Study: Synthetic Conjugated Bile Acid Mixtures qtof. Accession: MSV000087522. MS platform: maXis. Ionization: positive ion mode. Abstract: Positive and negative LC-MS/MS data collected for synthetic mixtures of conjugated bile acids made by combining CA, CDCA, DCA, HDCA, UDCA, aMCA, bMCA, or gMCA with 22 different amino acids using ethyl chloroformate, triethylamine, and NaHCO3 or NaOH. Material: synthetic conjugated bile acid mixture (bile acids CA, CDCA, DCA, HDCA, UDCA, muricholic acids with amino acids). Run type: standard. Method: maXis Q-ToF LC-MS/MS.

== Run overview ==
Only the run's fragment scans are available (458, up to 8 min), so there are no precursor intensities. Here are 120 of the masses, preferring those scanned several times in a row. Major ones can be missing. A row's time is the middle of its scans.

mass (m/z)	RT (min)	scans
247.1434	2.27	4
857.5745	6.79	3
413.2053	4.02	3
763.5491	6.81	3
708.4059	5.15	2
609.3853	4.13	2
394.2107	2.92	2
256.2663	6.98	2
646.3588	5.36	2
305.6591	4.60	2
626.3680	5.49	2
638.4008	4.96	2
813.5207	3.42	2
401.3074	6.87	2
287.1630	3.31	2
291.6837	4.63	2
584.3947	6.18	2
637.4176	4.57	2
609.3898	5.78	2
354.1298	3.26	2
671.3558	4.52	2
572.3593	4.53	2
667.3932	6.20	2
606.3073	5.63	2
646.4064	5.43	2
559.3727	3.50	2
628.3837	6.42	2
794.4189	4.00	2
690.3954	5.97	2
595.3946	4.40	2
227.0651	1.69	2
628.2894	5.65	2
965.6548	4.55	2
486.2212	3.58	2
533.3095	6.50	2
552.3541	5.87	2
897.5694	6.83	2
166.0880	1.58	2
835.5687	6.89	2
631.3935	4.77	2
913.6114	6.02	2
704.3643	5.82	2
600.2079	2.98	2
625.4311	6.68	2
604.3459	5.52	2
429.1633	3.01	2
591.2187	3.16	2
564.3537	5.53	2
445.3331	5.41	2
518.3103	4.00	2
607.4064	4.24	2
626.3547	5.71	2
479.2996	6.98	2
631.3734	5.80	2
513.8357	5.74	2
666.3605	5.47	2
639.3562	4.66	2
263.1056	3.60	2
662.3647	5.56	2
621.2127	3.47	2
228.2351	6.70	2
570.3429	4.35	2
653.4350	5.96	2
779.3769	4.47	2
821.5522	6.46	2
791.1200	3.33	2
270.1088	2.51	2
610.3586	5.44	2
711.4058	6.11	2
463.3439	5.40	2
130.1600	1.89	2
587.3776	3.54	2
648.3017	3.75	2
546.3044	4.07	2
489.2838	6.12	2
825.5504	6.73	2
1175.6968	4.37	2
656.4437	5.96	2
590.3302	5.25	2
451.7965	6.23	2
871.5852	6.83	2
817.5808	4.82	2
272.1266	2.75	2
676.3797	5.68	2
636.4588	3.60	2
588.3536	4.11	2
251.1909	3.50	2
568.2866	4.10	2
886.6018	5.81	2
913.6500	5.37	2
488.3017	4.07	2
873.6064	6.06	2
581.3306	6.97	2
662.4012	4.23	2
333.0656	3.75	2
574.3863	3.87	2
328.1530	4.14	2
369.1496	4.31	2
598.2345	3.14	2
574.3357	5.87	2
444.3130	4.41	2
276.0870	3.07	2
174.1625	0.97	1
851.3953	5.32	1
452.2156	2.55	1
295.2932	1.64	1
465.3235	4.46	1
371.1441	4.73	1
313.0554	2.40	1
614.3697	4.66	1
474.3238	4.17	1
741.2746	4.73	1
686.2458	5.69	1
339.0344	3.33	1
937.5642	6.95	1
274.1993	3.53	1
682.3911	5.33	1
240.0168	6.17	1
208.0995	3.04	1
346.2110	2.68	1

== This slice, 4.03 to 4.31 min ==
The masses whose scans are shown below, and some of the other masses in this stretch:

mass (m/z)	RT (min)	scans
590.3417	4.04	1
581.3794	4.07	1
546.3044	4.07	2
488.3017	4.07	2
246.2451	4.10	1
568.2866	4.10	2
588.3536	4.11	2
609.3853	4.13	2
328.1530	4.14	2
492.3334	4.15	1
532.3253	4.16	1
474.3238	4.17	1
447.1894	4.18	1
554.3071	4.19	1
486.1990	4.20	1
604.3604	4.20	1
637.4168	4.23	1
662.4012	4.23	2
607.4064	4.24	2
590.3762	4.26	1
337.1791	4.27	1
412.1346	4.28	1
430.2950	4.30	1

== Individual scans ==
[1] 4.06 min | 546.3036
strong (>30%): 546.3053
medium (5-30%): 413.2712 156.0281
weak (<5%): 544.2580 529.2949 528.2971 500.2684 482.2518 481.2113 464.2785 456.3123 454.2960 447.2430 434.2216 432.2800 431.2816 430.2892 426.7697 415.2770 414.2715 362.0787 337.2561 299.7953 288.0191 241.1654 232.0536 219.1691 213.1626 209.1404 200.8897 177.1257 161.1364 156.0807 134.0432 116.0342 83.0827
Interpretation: [M+Na]+ of C28H45NO8. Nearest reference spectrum Asp-CA, CC(CCC(=O)NC(CC(=O)O)C(=O)O)C1CCC2C3C(O)CC4CC(O)CCC4(C)C3CC(O)C12C; the fit is partial, so an isomer is as likely. The isomer Asp-bMCA (CC(CCC(=O)NC(CC(=O)O)C(=O)O)C1CCC2C3C(O)C(O)C4CC(O)CCC4(C)C3CCC12C) fits about as well.
Peak formulas, by exact mass:
  546.3053 C28H45NNaO8+ precursor
  528.2971 C28H43NNaO7+ (loss of H2O)
  500.2684 C26H39NNaO7+ (loss of C2H6O)
  432.2800 C25H38NO5+
  337.2561 C24H33O+
  209.1404 C9H21O5+

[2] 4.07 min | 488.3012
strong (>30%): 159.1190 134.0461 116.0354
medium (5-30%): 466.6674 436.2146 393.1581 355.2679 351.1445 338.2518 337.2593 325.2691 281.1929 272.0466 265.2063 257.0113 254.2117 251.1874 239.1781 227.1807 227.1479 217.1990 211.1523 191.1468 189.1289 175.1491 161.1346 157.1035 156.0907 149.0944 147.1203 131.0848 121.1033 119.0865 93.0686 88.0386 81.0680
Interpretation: Appears at about the same time as scan 1, and together they fit one molecule, C28H45NO8, as [M+Na]+ there and [M+H-2H2O]+ here. So this ion is probably C28H42NO6+.
Peak formulas, by exact mass:
  355.2679 C24H35O2+
  281.1929 C20H25O+
  254.2117 C15H28NO2+
  251.1874 C12H27O5+
  239.1781 C18H23+
  227.1807 C17H23+
  189.1289 C13H17O+
  175.1491 C13H19+
  161.1346 C12H17+
  159.1190 C12H15+
  157.1035 C12H13+
  134.0461 C4H8NO4+
  131.0848 C10H11+
  121.1033 C9H13+
  119.0865 C9H11+
  116.0354 C4H6NO3+
  93.0686 C7H9+
  88.0386 C3H6NO2+
Structure candidates, most likely first:
  Asp-bMCA, CC(CCC(=O)NC(CC(=O)O)C(=O)O)C1CCC2C3C(O)C(O)C4CC(O)CCC4(C)C3CCC12C as [M+H-2H2O]+ (in silico) 14%
  7-oxoasparaginolithocholic acid, CC(CCC(=O)NC(CC(=O)O)C(=O)O)C1CCC2C3C(=O)CC4CC(O)CCC4(C)C3CCC12C as [M+H-H2O]+ 5%
  none of these 81%

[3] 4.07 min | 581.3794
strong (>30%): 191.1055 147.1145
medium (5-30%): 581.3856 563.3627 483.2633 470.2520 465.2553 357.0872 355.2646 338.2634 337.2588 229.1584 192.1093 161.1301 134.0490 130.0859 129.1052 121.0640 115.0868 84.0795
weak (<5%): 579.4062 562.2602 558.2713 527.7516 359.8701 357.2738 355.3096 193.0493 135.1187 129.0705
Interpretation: Best ion formula, uncertain: C31H53N2O8+. (p = 0.54).
Peak formulas, by exact mass:
  581.3856 C31H53N2O8+ precursor
  465.2553 C25H37O8+
  357.2738 C19H37N2O4+
  337.2588 C17H37O6+
  193.0493 C10H9O4+
  161.1301 C7H17N2O2+
  147.1145 C6H15N2O2+
  135.1187 C10H15+
  130.0859 C6H12NO2+
  129.0705 C10H9+
  121.0640 C8H9O+
  115.0868 C5H11N2O+
  84.0795 C5H10N+

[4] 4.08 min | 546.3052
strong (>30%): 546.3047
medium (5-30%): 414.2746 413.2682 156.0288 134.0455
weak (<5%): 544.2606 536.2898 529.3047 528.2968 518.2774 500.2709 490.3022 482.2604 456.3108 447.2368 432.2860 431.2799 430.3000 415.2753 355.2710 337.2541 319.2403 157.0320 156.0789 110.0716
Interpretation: [M+Na]+ of C28H45NO8: Asp-CA, CC(CCC(=O)NC(CC(=O)O)C(=O)O)C1CCC2C3C(O)CC4CC(O)CCC4(C)C3CC(O)C12C, or an isomer much like it. (p = 0.93).
Peak formulas, by exact mass:
  546.3047 C28H45NNaO8+ precursor
  528.2968 C28H43NNaO7+ (loss of H2O)
  518.2774 C26H41NNaO8+ (loss of C2H4)
  156.0789 C9H11NNa+
  134.0455 C4H8NO4+

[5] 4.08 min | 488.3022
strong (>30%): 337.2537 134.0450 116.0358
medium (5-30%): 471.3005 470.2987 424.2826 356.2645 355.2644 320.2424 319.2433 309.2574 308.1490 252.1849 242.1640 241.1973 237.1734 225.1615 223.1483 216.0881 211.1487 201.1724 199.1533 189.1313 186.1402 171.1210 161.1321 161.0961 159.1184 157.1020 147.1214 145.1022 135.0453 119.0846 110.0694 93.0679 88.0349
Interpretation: Comes out with scan 4, and the two masses fit one molecule, C28H45NO8, as [M+Na]+ there and [M+H-2H2O]+ here. So this ion is probably C28H42NO6+.
Peak formulas, by exact mass:
  356.2645 C23H34NO2+
  355.2644 C24H35O2+
  337.2537 C24H33O+
  319.2433 C24H31+
  309.2574 C23H33+
  308.1490 C16H22NO5+
  252.1849 C11H26NO5+
  241.1973 C18H25+
  223.1483 C17H19+
  216.0881 C9H14NO5+
  211.1487 C16H19+
  161.1321 C12H17+
  161.0961 C11H13O+
  159.1184 C12H15+
  157.1020 C12H13+
  145.1022 C11H13+
  135.0453 C8H7O2+
  134.0450 C4H8NO4+
  119.0846 C9H11+
  116.0358 C4H6NO3+
Structure candidates for C28H45NO8 [M+H-2H2O]+, most likely first:
  Asp-bMCA, CC(CCC(=O)NC(CC(=O)O)C(=O)O)C1CCC2C3C(O)C(O)C4CC(O)CCC4(C)C3CCC12C (in silico) 20%
  none of these 80%

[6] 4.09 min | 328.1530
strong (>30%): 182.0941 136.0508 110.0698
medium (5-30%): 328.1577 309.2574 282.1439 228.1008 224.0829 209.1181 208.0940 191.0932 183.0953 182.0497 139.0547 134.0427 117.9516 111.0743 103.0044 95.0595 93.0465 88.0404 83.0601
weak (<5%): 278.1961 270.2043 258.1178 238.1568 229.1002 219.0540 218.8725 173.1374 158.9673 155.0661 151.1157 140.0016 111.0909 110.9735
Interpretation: Mass differences fit C6H10O4 to 182.0941. Fragments with one fitting formula: 88.0404 C3H6NO2+.

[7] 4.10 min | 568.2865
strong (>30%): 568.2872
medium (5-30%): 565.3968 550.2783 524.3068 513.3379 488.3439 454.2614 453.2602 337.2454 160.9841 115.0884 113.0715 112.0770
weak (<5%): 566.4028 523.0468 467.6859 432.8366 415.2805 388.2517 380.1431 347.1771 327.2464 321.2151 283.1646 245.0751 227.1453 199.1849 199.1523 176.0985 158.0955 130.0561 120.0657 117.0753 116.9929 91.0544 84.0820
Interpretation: Comes out with scan 4, and together they fit one molecule, C28H45NO8, as [M+Na]+ there and [M+2Na-H]+ here. Without that clue: Mass differences fit H2O to 550.2783. Fragments with one fitting formula: 120.0657 C4H10NO3+, 115.0884 C5H11N2O+, 84.0820 C5H10N+. Commonly read as 84.0820 (lysine or pipecolate immonium), though other structures fit.

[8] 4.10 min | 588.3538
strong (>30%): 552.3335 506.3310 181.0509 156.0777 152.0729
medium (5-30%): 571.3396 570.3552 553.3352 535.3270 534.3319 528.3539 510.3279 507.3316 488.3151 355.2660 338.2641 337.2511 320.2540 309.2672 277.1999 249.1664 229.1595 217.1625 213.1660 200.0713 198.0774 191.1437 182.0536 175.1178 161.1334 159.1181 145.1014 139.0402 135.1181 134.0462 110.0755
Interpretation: Likely formula C33H49NO8 ([M+H]+, ion C33H50NO8+). (p = 0.96).
Peak formulas, by exact mass:
  552.3335 C33H46NO6+ (loss of 2 H2O)
  535.3270 C30H47O8+ (loss of C3H3N)
  510.3279 C31H44NO5+ (loss of C2H6O3)
  506.3310 C32H44NO4+
  488.3151 C32H42NO3+
  355.2660 C24H35O2+
  337.2511 C24H33O+
  277.1999 C14H29O5+
  249.1664 C19H21+
  229.1595 C16H21O+
  213.1660 C16H21+
  200.0713 C12H10NO2+
  198.0774 C9H12NO4+
  191.1437 C13H19O+
  181.0509 C9H9O4+
  161.1334 C12H17+
  159.1181 C12H15+
  152.0729 C8H10NO2+
  145.1014 C11H13+
  139.0402 C7H7O3+
  135.1181 C10H15+
  134.0462 C4H8NO4+
Structure candidates for C33H49NO8 [M+H]+, most likely first:
  LDOPA-gMCA, CC(CCC(=O)NC(Cc1ccc(O)c(O)c1)C(=O)O)C1CCC2C3C(O)C(O)C4CC(O)CCC4(C)C3CCC12C (in silico) 13%
  none of these 87%

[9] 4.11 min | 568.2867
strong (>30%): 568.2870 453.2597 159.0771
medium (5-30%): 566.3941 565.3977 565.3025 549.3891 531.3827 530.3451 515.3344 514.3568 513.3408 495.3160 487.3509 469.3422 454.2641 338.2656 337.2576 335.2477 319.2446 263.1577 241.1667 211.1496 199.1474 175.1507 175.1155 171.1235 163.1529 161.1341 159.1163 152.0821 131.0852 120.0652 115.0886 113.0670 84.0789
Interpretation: Appears at about the same time as scan 4, and the two masses fit one molecule, C28H45NO8, as [M+Na]+ there and [M+2Na-H]+ here. Without that clue: Fragments with one fitting formula: 120.0652 C4H10NO3+, 115.0886 C5H11N2O+.

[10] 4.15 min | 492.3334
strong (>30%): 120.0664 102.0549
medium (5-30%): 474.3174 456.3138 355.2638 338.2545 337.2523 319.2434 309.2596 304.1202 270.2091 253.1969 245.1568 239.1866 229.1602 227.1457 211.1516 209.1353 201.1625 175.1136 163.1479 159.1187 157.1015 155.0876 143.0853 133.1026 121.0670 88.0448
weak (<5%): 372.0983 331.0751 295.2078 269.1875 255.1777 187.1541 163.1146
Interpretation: Ion formula C28H46NO6+; adduct and structure open. (p = 1.00).
Peak formulas, by exact mass:
  456.3138 C28H42NO4+ (loss of 2 H2O)
  355.2638 C24H35O2+
  309.2596 C23H33+
  270.2091 C15H28NO3+
  255.1777 C18H23O+
  253.1969 C19H25+
  245.1568 C16H21O2+
  229.1602 C16H21O+
  227.1457 C16H19O+
  211.1516 C16H19+
  209.1353 C16H17+
  201.1625 C15H21+
  175.1136 C12H15O+
  163.1479 C12H19+
  159.1187 C12H15+
  157.1015 C12H13+
  155.0876 C12H11+
  143.0853 C11H11+
  133.1026 C10H13+
  120.0664 C4H10NO3+
  102.0549 C4H8NO2+
Structure candidates, most likely first:
  7-oxothreoninolithocholic acid, CC(O)C(NC(=O)CCC(C)C1CCC2C3C(=O)CC4CC(O)CCC4(C)C3CCC12C)C(=O)O as [M+H]+ 29%
  Thr-bMCA, CC(O)C(NC(=O)CCC(C)C1CCC2C3C(O)C(O)C4CC(O)CCC4(C)C3CCC12C)C(=O)O as [M+H-H2O]+ (in silico) 7%
  none of these 64%

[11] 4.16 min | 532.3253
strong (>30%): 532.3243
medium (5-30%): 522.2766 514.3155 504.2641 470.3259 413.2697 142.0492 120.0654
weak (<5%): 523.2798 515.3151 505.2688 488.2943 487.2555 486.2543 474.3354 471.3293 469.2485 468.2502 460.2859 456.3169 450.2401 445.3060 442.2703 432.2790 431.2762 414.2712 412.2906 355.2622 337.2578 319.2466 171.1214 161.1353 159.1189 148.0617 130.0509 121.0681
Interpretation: [M+Na]+ of C28H47NO7; probably Thr-CA, CC(O)C(NC(=O)CCC(C)C1CCC2C3C(O)CC4CC(O)CCC4(C)C3CC(O)C12C)C(=O)O or a near isomer. (p = 0.87).
Peak formulas, by exact mass:
  532.3243 C28H47NNaO7+ precursor
  514.3155 C28H45NNaO6+ (loss of H2O)
  470.3259 C27H45NNaO4+ (loss of CH2O3)
  456.3169 C28H42NO4+
  431.2762 C24H40NaO5+
  412.2906 C26H38NO3+
  337.2578 C17H37O6+
  319.2466 C17H35O5+
  159.1189 C12H15+
  148.0617 C5H10NO4+
  130.0509 C5H8NO3+
  120.0654 C4H10NO3+

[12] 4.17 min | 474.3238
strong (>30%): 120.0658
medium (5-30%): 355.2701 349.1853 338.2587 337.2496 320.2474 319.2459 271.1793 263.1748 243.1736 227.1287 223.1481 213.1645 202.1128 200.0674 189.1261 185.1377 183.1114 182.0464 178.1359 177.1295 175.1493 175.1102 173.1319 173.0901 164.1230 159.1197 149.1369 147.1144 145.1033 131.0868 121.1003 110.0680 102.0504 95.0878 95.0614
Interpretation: Likely formula C28H43NO5 ([M+H]+, ion C28H44NO5+). (p = 0.71).
Peak formulas, by exact mass:
  320.2474 C16H34NO5+
  319.2459 C17H35O5+
  243.1736 C17H23O+
  227.1287 C12H19O4+
  223.1481 C17H19+
  213.1645 C16H21+
  182.0464 C8H8NO4+
  177.1295 C12H17O+
  175.1493 C13H19+
  173.1319 C13H17+
  145.1033 C11H13+
  131.0868 C10H11+
  121.1003 C9H13+
  120.0658 C4H10NO3+
  95.0878 C7H11+

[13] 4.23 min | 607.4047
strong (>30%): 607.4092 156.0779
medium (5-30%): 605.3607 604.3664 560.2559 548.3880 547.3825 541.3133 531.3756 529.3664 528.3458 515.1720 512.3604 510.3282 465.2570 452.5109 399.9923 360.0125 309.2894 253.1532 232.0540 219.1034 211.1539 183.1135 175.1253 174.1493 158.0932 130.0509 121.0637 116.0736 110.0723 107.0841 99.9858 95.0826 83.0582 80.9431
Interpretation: Best ion formula, uncertain: C32H55N4O7+. A better scan would help confirm this. (p = 0.69).
Peak formulas, by exact mass:
  607.4092 C32H55N4O7+ precursor
  528.3458 C30H46N3O5+
  512.3604 C28H50NO7+ (loss of C4H5N3)
  510.3282 C31H44NO5+
  465.2570 C24H37N2O7+
  309.2894 C19H37N2O+
  219.1034 C13H15O3+
  211.1539 C10H19N4O+
  183.1135 C9H15N2O2+
  175.1253 C11H15N2+
  174.1493 C9H20NO2+
  158.0932 C6H12N3O2+
  156.0779 C6H10N3O2+
  130.0509 C5H8NO3+
  110.0723 C5H8N3+

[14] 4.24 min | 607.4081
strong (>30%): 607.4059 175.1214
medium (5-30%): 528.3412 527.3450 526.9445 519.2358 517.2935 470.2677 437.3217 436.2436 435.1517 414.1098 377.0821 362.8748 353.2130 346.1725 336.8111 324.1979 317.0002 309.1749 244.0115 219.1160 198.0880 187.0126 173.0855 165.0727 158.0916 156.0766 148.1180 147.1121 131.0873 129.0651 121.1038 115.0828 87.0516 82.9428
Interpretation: Best ion formula, uncertain: C32H55N4O7+. A better scan would help confirm this. (p = 0.68).
Peak formulas, by exact mass:
  607.4059 C32H55N4O7+ precursor
  528.3412 C30H46N3O5+
  437.3217 C21H45N2O7+
  436.2436 C22H34N3O6+
  353.2130 C18H29N2O5+
  324.1979 C21H26NO2+
  198.0880 C8H12N3O3+
  165.0727 C13H9+
  158.0916 C6H12N3O2+
  156.0766 C6H10N3O2+
  147.1121 C6H15N2O2+
  131.0873 C10H11+
  129.0651 C5H9N2O2+

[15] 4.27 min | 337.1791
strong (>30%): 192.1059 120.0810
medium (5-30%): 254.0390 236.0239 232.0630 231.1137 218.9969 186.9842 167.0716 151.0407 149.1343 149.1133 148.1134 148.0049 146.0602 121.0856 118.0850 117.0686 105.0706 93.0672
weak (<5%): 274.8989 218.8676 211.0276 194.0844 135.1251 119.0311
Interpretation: Fragments with one fitting formula: 149.1343 C11H17+, 118.0850 C5H12NO2+. Formula candidates: C14H29N2O5S+, score 0.14.

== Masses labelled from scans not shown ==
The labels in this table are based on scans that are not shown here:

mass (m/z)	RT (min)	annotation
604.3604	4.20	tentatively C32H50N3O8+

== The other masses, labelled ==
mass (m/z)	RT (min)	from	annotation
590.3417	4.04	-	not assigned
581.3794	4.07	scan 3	tentatively C31H53N2O8+
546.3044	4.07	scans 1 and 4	Asp-CA or an isomer, C28H45NO8 [M+Na]+
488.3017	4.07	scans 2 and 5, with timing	probably [M+H-2H2O]+ of the molecule that gives 546.3044 (Asp-CA or an isomer)
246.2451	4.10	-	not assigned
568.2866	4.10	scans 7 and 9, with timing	probably [M+2Na-H]+ of the molecule that gives 546.3044 (Asp-CA or an isomer)
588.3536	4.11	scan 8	probably C33H49NO8 [M+H]+
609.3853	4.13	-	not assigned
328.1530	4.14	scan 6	not assigned
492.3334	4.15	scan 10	C28H46NO6+
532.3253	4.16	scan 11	likely Thr-CA or an isomer, C28H47NO7 [M+Na]+
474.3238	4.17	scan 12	probably C28H43NO5 [M+H]+
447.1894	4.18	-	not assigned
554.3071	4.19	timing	probably [M+2Na-H]+ of the molecule that gives 532.3253 (likely Thr-CA or an isomer)
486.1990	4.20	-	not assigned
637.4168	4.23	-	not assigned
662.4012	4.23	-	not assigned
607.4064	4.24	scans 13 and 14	tentatively C32H55N4O7+
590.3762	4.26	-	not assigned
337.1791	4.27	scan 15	not assigned
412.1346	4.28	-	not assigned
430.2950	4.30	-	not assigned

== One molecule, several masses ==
- At 4.07 min, 3 masses probably come from one molecule, Asp-CA or an isomer (C28H45NO8): 546.3044 [M+Na]+, 488.3017 [M+H-2H2O]+ and 568.2866 [M+2Na-H]+.
- At 4.16 min, 2 masses probably come from one molecule, likely Thr-CA or an isomer (C28H47NO7): 532.3253 [M+Na]+ and 554.3071 [M+2Na-H]+.